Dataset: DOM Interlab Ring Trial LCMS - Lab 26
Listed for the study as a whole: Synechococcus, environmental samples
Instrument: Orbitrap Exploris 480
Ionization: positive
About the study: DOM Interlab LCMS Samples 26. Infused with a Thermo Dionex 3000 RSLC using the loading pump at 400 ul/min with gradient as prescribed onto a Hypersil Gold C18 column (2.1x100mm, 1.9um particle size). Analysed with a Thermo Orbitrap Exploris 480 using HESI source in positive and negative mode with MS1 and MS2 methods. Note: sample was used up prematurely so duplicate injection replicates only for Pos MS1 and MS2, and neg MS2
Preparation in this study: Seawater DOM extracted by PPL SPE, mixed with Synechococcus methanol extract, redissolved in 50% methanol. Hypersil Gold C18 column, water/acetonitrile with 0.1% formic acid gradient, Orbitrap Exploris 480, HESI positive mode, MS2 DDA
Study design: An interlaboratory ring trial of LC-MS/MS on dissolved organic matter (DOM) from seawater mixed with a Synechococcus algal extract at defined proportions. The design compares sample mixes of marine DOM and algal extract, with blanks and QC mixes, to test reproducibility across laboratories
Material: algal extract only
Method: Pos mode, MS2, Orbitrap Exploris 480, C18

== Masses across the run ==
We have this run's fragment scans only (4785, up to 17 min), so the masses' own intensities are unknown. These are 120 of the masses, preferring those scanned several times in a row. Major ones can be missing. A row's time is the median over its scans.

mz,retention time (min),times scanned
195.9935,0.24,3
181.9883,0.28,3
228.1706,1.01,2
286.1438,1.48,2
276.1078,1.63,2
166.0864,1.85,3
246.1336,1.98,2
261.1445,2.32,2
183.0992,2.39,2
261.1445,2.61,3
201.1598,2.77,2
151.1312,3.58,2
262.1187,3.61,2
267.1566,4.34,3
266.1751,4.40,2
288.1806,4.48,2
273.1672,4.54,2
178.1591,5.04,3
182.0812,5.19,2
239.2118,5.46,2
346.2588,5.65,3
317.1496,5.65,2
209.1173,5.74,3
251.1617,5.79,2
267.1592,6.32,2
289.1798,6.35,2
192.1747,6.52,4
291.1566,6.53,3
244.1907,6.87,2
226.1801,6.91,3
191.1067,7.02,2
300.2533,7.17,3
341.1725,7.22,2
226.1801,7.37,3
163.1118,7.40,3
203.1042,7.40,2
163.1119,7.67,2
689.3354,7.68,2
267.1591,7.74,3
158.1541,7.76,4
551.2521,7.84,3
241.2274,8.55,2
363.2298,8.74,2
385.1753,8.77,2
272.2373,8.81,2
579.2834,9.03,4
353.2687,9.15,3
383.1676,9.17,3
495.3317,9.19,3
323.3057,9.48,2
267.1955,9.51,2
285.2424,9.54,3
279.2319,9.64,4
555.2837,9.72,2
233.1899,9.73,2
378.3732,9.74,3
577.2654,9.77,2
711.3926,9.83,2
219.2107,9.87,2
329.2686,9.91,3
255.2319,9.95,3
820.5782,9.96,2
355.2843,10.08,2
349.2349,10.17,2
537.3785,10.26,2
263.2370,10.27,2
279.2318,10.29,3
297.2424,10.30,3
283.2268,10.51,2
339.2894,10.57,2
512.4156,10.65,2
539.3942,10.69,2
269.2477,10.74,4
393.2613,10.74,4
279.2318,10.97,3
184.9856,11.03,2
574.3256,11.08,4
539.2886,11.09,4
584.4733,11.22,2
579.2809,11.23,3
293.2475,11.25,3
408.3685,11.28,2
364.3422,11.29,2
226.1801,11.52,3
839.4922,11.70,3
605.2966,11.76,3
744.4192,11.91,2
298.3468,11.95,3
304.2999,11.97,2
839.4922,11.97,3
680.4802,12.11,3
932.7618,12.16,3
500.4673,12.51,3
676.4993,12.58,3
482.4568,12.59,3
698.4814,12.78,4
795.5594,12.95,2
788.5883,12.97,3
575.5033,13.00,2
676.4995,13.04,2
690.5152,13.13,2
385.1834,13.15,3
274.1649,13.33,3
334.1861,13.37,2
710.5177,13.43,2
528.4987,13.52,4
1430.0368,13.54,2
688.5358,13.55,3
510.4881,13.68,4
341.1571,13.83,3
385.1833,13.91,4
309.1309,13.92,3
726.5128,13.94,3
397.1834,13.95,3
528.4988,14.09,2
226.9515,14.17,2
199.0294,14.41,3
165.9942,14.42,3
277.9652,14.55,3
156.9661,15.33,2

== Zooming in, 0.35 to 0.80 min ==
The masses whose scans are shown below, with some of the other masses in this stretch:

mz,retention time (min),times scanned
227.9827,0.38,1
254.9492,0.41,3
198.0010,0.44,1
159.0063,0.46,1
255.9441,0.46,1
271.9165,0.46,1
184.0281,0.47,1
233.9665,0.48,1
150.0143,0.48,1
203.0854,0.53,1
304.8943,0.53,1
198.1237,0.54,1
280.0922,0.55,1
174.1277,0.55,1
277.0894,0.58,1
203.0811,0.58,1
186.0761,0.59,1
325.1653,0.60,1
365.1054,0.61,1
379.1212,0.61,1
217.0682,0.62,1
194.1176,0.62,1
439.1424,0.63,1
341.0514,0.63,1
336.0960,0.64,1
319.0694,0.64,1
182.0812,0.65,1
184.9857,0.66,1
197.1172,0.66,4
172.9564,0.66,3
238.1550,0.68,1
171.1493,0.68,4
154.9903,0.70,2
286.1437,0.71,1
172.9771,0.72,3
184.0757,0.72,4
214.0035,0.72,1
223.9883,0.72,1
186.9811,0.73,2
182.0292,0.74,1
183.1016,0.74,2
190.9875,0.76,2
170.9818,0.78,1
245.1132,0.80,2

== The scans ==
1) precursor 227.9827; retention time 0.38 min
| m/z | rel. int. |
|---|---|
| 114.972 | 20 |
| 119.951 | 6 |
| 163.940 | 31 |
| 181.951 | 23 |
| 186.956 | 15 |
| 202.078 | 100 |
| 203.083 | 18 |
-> Likely inorganic or metal-containing ion.

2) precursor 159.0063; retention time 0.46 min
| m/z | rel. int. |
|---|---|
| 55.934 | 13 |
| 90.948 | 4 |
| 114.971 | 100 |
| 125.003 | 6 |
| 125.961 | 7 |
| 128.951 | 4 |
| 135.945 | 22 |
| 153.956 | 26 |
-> Likely inorganic or metal-containing ion.

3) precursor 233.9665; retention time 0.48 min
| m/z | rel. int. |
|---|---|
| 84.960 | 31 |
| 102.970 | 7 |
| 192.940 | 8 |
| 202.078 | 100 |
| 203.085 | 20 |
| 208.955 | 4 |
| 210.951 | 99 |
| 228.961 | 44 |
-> Likely inorganic or metal-containing ion.

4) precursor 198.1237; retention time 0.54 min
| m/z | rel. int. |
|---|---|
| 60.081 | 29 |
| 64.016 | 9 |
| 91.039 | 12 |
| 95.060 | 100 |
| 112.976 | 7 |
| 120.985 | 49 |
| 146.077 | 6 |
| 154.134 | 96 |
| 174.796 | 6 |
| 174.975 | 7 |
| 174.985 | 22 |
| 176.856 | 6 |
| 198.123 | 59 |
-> [M+H]+ of C9H15N3O2; best candidate, uncertain: Hercynine, C[N+](C)(C)C(Cc1cnc[nH]1)C(=O)[O-]. A better scan would help confirm this.
Candidates for C9H15N3O2 [M+H]+, with the chance of each:
- Hercynine, C[N+](C)(C)C(Cc1cnc[nH]1)C(=O)[O-], p=0.70
- other, p=0.30
Annotated peaks:
- 198.123 = precursor
- 154.134 = C8H16N3+
- 95.060 = C5H7N2+
- 60.081 = C3H10N+

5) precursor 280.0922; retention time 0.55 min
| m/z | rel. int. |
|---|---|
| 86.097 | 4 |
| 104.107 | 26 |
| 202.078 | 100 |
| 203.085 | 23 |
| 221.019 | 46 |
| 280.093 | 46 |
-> Tentative composition C8H20NNaO6P+. Some main peaks are unassigned, so the spectrum may be mixed.

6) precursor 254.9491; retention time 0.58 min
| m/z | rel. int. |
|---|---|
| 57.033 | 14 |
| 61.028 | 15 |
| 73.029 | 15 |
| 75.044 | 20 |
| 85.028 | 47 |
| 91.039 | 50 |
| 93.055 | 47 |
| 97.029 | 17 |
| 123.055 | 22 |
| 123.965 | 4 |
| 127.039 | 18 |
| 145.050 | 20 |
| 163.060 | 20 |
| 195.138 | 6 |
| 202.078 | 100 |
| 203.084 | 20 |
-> Unknown.

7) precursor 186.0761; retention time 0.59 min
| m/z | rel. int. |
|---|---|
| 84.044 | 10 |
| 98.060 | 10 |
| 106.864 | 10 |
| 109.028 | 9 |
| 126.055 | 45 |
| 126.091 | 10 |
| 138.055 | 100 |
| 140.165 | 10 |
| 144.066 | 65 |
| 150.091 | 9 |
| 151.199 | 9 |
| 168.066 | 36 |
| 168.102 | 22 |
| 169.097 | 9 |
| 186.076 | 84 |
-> Composition C8H12NO4+; not identified further. Class: Organooxygen compounds.
Annotated peaks:
- 186.076 = precursor
- 168.066 = C8H10NO3+
- 144.066 = C6H10NO3+
- 138.055 = C7H8NO2+
- 126.055 = C6H8NO2+
- 109.028 = C6H5O2+
- 98.060 = C5H8NO+
- 84.044 = C4H6NO+

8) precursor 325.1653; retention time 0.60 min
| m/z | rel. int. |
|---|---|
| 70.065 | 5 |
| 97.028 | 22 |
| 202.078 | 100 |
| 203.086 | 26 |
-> By mass alone: 97.028 C5H5O2+. Formula candidates: C18H21N4O2+, score 0.15.

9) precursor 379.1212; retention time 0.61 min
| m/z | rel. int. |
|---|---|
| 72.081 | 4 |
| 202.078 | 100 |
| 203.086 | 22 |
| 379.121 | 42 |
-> Formula candidates: C22H20ClN2O2+, score 0.42.

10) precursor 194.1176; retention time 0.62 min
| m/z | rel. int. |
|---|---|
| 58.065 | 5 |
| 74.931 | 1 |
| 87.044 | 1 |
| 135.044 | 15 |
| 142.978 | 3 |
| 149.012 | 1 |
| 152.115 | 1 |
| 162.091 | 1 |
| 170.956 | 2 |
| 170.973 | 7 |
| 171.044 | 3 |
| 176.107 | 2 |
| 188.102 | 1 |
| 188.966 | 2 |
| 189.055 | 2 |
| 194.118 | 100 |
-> Likely formula C11H15NO2 ([M+H]+, ion C11H16NO2+).
Annotated peaks:
- 194.118 = precursor
- 176.107 = C11H14NO+
- 162.091 = C10H12NO+
- 135.044 = C8H7O2+
- 87.044 = C4H7O2+
- 58.065 = C3H8N+

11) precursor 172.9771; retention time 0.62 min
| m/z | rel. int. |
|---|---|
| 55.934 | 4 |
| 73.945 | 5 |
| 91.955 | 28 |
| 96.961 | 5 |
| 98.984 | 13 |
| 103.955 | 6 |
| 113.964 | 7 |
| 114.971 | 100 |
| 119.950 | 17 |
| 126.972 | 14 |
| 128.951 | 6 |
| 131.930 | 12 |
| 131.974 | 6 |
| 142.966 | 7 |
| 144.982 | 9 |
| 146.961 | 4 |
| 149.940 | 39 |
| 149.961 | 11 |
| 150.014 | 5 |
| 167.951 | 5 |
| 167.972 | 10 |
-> Likely inorganic or metal-containing ion.

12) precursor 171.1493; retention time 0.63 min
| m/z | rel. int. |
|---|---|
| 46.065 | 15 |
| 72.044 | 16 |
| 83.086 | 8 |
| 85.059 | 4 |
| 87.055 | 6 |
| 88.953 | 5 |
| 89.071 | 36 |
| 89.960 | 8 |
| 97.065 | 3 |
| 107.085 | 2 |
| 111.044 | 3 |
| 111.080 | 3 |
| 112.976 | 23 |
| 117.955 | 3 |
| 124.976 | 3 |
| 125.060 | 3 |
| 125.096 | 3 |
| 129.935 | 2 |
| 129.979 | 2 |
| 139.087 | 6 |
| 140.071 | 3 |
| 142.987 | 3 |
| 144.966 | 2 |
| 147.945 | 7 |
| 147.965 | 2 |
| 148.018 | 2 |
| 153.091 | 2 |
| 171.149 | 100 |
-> Likely formula C9H18N2O ([M+H]+, ion C9H19N2O+).
Annotated peaks:
- 171.149 = precursor
- 125.096 = C8H13O+
- 111.080 = C7H11O+
- 107.085 = C8H11+
- 97.065 = C6H9O+
- 89.071 = C3H9N2O+
- 87.055 = C3H7N2O+
- 83.086 = C6H11+
- 72.044 = C3H6NO+
- 46.065 = C2H8N+

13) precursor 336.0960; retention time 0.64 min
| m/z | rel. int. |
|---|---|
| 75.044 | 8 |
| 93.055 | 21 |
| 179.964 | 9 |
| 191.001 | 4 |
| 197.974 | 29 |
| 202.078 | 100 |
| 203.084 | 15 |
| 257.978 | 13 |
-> Tentative composition C9H22NO10S+. This ion alone may not settle the call.

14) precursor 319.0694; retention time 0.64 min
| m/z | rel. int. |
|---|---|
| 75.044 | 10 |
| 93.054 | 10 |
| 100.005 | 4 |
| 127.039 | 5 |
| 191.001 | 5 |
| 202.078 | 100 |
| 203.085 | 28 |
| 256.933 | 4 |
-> Composition C9H19O10S+; not identified further. This ion alone may not settle the call. Some main peaks are unassigned, so the spectrum may be mixed.

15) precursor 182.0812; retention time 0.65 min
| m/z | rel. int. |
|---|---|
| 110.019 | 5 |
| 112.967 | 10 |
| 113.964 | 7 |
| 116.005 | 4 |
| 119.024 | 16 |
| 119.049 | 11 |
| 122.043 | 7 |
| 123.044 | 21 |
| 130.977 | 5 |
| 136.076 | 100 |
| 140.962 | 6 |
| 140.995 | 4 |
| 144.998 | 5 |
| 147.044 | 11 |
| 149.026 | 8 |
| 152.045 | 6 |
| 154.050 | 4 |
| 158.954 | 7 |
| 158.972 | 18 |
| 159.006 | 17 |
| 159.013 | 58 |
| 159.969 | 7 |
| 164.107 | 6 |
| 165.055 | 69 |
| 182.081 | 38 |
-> [M+H]+ of C9H11NO3; best candidate, uncertain: Tyrosine, NC(Cc1ccc(O)cc1)C(=O)O. This spectrum alone may not be enough to confirm it.
Candidates for C9H11NO3 [M+H]+, with the chance of each:
- Tyrosine, NC(Cc1ccc(O)cc1)C(=O)O, p=0.56
- other, p=0.44
Annotated peaks:
- 182.081 = precursor
- 165.055 = C9H9O3+
- 154.050 = C7H8NO3+
- 147.044 = C9H7O2+
- 136.076 = C8H10NO+
- 123.044 = C7H7O2+
- 119.049 = C8H7O+

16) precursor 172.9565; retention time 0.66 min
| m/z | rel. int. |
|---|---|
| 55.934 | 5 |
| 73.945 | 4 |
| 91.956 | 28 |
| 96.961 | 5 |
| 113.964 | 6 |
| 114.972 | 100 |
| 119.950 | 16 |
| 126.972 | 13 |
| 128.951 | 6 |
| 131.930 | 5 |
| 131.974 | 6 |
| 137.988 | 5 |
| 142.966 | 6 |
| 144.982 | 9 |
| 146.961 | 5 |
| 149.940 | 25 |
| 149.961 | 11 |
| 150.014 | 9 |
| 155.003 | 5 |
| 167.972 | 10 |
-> Likely inorganic or metal-containing ion.

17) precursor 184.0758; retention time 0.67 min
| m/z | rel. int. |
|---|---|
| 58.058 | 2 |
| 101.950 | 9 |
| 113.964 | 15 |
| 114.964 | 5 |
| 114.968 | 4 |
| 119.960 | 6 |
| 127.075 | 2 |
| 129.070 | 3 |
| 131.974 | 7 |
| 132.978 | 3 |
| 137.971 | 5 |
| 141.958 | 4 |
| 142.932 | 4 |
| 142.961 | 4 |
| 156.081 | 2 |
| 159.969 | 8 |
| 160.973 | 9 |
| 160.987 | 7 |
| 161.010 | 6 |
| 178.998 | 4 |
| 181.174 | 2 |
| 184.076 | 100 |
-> Likely inorganic or metal-containing ion.

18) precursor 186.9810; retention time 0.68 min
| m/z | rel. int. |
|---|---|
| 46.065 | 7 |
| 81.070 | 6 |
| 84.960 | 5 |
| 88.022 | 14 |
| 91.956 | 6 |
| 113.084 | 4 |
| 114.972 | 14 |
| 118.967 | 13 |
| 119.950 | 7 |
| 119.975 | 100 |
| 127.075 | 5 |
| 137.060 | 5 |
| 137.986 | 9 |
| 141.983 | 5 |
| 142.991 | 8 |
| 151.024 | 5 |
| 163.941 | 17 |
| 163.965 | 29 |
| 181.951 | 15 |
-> Likely inorganic or metal-containing ion.

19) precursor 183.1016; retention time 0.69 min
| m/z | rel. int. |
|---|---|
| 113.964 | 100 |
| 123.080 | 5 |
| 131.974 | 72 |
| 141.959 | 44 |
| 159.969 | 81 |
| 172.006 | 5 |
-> Likely inorganic or metal-containing ion.

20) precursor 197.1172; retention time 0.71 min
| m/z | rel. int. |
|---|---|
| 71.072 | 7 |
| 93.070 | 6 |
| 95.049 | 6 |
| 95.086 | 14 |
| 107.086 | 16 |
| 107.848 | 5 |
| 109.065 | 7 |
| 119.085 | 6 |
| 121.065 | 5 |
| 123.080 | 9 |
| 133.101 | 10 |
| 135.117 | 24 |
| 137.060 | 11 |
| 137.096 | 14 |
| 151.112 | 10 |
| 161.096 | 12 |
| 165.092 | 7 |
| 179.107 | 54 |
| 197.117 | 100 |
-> [M+H]+ of C11H16O3; best candidate, uncertain: Loliolide, CC1(C)CC(O)CC2(C)OC(=O)C=C12.
Candidates for C11H16O3 [M+H]+, with the chance of each:
- Loliolide, CC1(C)CC(O)CC2(C)OC(=O)C=C12, p=0.63
- other, p=0.37
Annotated peaks:
- 197.117 = precursor
- 179.107 = C11H15O2+
- 165.092 = C10H13O2+
- 161.096 = C11H13O+
- 151.112 = C10H15O+
- 137.096 = C9H13O+
- 137.060 = C8H9O2+
- 135.117 = C10H15+
- 133.101 = C10H13+
- 123.080 = C8H11O+
- 121.065 = C8H9O+
- 119.085 = C9H11+
- 109.065 = C7H9O+
- 107.086 = C8H11+
- 95.086 = C7H11+
- 95.049 = C6H7O+
- 93.070 = C7H9+

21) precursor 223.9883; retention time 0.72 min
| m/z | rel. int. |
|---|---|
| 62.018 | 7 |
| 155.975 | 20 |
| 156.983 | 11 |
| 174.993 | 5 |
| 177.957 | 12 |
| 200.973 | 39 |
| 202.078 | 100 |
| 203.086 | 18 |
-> Likely metal adduct ion.

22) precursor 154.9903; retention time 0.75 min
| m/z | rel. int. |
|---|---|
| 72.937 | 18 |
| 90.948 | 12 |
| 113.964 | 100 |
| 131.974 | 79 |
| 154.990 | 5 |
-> Likely inorganic or metal-containing ion.

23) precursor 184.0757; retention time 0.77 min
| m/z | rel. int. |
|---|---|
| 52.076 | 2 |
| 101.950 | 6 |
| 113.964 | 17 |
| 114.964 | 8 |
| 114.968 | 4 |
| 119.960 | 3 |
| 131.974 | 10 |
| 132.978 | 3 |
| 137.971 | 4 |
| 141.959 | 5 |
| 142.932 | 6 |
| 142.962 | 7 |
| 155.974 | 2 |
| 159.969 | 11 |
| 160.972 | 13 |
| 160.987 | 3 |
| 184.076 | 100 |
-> Likely inorganic or metal-containing ion.

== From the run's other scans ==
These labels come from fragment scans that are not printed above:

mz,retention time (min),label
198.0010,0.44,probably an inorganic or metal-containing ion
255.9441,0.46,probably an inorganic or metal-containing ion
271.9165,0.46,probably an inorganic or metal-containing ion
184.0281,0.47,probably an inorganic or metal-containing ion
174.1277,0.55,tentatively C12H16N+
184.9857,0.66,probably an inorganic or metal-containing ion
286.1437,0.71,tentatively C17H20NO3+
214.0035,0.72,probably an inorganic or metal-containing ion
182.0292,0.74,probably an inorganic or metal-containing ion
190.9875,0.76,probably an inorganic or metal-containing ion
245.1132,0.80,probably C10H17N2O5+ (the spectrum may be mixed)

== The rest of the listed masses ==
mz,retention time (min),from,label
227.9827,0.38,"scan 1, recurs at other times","probably an inorganic or metal-containing ion (perhaps background, or a peak's tail)"
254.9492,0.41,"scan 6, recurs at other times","unknown (perhaps background, or a peak's tail)"
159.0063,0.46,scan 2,probably an inorganic or metal-containing ion
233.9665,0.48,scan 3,probably an inorganic or metal-containing ion
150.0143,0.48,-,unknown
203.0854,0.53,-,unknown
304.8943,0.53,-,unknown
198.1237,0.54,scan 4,"tentatively Hercynine, C9H15N3O2 [M+H]+"
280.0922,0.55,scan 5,tentatively C8H20NNaO6P+ (the spectrum may be mixed)
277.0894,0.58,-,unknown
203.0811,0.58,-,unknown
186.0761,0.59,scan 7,C8H12NO4+
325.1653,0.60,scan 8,unknown
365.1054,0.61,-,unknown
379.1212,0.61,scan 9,unknown
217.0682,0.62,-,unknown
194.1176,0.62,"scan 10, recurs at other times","probably C11H15NO2 [M+H]+ (perhaps background, or a peak's tail)"
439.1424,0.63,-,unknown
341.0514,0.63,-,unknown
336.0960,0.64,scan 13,tentatively C9H22NO10S+
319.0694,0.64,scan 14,probably C9H19O10S+ (the spectrum may be mixed)
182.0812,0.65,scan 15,"tentatively Tyrosine, C9H11NO3 [M+H]+"
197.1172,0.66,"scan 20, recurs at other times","tentatively Loliolide, C11H16O3 [M+H]+ (perhaps background, or a peak's tail)"
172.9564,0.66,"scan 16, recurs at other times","probably an inorganic or metal-containing ion (perhaps background, or a peak's tail)"
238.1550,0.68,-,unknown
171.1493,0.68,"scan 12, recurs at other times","probably C9H18N2O [M+H]+ (perhaps background, or a peak's tail)"
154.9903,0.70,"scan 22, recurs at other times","probably an inorganic or metal-containing ion (perhaps background, or a peak's tail)"
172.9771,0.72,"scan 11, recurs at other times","probably an inorganic or metal-containing ion (perhaps background, or a peak's tail)"
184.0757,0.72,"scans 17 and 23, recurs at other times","probably an inorganic or metal-containing ion (perhaps background, or a peak's tail)"
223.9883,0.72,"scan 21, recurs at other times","probably a metal adduct ion (perhaps background, or a peak's tail)"
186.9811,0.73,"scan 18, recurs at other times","probably an inorganic or metal-containing ion (perhaps background, or a peak's tail)"
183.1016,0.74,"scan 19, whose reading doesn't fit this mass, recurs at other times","unknown (perhaps background, or a peak's tail)"
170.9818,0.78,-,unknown